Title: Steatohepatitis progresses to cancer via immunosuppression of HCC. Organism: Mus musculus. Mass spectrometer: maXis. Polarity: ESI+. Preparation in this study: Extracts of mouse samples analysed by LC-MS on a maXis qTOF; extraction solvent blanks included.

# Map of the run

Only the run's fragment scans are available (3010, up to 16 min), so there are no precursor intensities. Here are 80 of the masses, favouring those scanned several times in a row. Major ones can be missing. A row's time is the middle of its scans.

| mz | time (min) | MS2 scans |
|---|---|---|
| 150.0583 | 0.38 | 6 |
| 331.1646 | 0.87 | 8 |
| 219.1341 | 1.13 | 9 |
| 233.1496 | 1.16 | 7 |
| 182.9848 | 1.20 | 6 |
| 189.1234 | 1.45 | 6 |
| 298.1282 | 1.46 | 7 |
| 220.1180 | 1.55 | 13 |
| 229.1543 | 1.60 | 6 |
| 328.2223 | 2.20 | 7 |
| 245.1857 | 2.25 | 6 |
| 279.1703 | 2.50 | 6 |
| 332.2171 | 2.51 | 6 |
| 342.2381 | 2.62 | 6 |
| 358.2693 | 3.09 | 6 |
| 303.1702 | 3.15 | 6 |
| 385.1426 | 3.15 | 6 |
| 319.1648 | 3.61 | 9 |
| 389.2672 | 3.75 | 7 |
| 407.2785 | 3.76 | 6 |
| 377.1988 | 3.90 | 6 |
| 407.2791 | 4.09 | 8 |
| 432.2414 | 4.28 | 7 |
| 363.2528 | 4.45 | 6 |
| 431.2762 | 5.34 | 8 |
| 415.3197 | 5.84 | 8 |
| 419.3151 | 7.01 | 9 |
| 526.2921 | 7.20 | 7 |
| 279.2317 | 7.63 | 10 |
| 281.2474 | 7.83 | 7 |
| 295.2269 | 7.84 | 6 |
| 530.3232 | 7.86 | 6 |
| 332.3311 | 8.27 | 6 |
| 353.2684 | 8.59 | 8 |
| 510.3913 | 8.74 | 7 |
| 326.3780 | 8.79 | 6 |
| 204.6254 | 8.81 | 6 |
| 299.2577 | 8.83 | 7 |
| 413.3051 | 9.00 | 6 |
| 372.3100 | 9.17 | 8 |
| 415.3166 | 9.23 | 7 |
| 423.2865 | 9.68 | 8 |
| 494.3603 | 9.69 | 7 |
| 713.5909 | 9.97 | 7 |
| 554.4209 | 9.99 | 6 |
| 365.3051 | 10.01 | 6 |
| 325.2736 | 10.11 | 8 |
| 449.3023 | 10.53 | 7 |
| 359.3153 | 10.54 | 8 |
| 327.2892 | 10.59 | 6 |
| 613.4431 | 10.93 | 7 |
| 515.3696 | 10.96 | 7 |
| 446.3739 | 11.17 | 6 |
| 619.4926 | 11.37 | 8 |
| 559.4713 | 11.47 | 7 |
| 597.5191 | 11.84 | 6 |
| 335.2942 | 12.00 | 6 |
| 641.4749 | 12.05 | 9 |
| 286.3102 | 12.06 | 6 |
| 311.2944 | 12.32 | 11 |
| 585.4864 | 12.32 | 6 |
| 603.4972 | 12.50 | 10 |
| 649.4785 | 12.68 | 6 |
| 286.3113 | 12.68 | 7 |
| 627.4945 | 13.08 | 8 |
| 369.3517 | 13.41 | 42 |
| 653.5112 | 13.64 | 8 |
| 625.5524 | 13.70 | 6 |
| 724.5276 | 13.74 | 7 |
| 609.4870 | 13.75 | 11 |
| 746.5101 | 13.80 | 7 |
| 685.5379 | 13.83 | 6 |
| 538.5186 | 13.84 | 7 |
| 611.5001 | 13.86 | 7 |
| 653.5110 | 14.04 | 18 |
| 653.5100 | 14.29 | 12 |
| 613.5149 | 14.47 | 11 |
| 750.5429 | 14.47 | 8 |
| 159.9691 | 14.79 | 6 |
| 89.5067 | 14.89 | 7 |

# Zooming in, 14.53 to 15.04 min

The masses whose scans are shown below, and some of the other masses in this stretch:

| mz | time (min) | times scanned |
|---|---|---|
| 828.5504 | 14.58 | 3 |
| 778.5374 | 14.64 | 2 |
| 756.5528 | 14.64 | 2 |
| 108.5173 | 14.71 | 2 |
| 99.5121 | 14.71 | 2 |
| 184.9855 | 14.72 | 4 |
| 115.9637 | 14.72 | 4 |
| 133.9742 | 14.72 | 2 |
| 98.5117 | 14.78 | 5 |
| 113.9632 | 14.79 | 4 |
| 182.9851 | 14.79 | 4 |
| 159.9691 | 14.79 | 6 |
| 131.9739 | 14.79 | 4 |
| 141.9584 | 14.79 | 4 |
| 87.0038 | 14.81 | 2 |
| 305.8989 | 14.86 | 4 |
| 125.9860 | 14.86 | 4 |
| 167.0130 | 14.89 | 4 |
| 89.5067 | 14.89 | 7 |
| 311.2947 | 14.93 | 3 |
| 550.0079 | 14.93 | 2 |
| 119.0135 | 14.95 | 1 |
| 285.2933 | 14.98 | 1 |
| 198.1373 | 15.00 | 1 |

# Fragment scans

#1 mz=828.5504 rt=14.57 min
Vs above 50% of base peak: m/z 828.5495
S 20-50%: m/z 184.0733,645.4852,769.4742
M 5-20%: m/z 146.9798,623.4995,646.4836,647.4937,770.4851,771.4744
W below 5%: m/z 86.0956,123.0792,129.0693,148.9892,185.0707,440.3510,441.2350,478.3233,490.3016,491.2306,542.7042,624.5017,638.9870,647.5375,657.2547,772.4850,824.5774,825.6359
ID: Ion formula C46H80NNaO8P+; adduct and structure open.
Annotated peaks:
828.5495 precursor
772.4850 C42H72NNaO8P+ (C4H8 lost)
770.4851 C43H72NaO8P+•
769.4742 C43H71NaO8P+ (C3H9N lost)
129.0693 C10H9+
86.0956 C5H12N+

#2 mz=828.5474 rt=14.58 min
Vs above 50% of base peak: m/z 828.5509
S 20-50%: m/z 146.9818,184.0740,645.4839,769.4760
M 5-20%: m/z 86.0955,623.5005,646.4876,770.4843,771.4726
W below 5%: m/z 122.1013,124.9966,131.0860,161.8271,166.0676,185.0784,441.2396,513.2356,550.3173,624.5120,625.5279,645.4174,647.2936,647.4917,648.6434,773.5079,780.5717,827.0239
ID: Ion formula C46H80NNaO8P+; adduct and structure open.
Annotated peaks:
828.5509 precursor
770.4843 C43H72NaO8P+•
769.4760 C43H71NaO8P+ (C3H9N lost)
146.9818 C2H5NaO4P+
131.0860 C10H11+
86.0955 C5H12N+

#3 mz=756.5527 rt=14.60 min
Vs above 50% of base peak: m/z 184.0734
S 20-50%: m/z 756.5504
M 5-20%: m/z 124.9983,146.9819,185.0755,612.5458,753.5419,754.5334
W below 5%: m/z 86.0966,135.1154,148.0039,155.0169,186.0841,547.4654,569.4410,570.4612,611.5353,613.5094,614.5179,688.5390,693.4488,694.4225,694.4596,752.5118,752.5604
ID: Likely the lipid PC 34:3 (C42H78NO8P, [M+H]+).
Annotated peaks:
756.5504 precursor
612.5458 C37H75NO3P+
184.0734 C5H15NO4P+

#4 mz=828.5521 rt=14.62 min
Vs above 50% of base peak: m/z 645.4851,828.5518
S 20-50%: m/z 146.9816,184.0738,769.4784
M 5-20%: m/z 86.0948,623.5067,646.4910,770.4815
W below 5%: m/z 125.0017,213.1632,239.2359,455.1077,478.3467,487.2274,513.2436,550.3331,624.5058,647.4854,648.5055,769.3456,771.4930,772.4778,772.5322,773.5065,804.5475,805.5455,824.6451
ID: Ion formula C46H80NNaO8P+; adduct and structure open.
Annotated peaks:
828.5518 precursor
771.4930 C43H73NaO8P+ (C3H7N lost)
769.4784 C43H71NaO8P+ (C3H9N lost)
239.2359 C16H31O+
146.9816 C2H5NaO4P+

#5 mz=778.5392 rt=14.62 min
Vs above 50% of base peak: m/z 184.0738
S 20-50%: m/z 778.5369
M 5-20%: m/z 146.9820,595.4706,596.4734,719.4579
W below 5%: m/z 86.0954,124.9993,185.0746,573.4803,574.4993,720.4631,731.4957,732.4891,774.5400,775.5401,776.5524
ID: Elutes with scan 3, and the two masses fit one molecule, C42H78NO8P, as [M+H]+ there and [M+Na]+ here. Going by this scan only: Lipid PC 36:6 (C44H76NO8P, [M+H]+); chains and positions are not fixed.
Annotated peaks:
778.5369 precursor
184.0738 C5H15NO4P+

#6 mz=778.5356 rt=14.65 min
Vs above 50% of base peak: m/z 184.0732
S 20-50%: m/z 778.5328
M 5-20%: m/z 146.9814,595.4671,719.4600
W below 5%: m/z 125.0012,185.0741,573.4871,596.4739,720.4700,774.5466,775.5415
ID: Elutes with scan 3, and the two masses fit one molecule, C42H78NO8P, as [M+H]+ there and [M+Na]+ here. Without that clue: Lipid PC 36:6 (C44H76NO8P, [M+H]+); chains and positions are not fixed.
Annotated peaks:
778.5328 precursor
595.4671 C32H68O7P+
184.0732 C5H15NO4P+

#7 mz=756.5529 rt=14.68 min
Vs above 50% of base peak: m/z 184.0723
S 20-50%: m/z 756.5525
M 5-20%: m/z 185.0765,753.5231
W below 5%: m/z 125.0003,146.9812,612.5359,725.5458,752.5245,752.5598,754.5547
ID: Ion C42H79NO8P+, likely [M+H]+ of C42H78NO8P; structure open. Class: Glycerophospholipids.
Annotated peaks:
756.5525 precursor
184.0723 C5H15NO4P+
125.0003 C2H6O4P+

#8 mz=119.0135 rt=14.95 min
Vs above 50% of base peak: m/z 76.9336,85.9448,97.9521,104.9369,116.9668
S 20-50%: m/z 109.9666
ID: Reads as inorganic or metal-containing ion.

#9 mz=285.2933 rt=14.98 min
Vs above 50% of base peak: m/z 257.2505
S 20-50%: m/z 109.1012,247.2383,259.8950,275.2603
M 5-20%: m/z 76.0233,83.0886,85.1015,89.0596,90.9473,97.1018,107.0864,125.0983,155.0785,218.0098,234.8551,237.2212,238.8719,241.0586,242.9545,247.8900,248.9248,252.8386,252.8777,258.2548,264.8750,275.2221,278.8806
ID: Fragments with one fitting formula: 85.1015 C6H13+.

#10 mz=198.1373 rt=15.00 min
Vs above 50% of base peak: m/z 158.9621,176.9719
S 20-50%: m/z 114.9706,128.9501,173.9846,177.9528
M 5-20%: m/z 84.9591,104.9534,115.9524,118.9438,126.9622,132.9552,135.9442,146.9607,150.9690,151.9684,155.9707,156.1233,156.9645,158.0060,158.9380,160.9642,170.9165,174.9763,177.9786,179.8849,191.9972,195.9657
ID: Unassigned.

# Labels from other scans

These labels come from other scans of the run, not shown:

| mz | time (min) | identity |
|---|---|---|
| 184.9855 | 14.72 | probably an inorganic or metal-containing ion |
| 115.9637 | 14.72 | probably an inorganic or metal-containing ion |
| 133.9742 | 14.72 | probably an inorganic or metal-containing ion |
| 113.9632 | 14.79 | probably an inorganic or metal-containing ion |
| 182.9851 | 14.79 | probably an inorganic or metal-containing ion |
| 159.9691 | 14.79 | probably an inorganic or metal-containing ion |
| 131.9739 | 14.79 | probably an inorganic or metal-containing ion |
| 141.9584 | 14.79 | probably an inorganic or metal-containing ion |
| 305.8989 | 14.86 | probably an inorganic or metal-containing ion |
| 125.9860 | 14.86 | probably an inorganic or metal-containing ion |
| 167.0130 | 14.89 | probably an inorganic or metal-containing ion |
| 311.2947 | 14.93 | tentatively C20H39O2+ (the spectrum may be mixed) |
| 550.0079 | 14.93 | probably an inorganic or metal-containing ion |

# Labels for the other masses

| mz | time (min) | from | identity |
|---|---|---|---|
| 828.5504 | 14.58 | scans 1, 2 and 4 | C46H80NNaO8P+ |
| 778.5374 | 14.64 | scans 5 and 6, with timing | PC 36:6, C44H76NO8P [M+H]+, though it may just be [M+Na]+ of the molecule that gives 756.5528 (likely PC 34:3) |
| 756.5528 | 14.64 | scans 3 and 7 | likely PC 34:3, C42H78NO8P [M+H]+ |
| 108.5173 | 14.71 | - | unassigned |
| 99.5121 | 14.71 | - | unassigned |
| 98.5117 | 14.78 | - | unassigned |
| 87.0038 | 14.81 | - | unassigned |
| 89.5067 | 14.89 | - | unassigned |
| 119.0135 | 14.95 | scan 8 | probably an inorganic or metal-containing ion |
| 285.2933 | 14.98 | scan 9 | unassigned |
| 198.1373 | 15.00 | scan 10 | unassigned |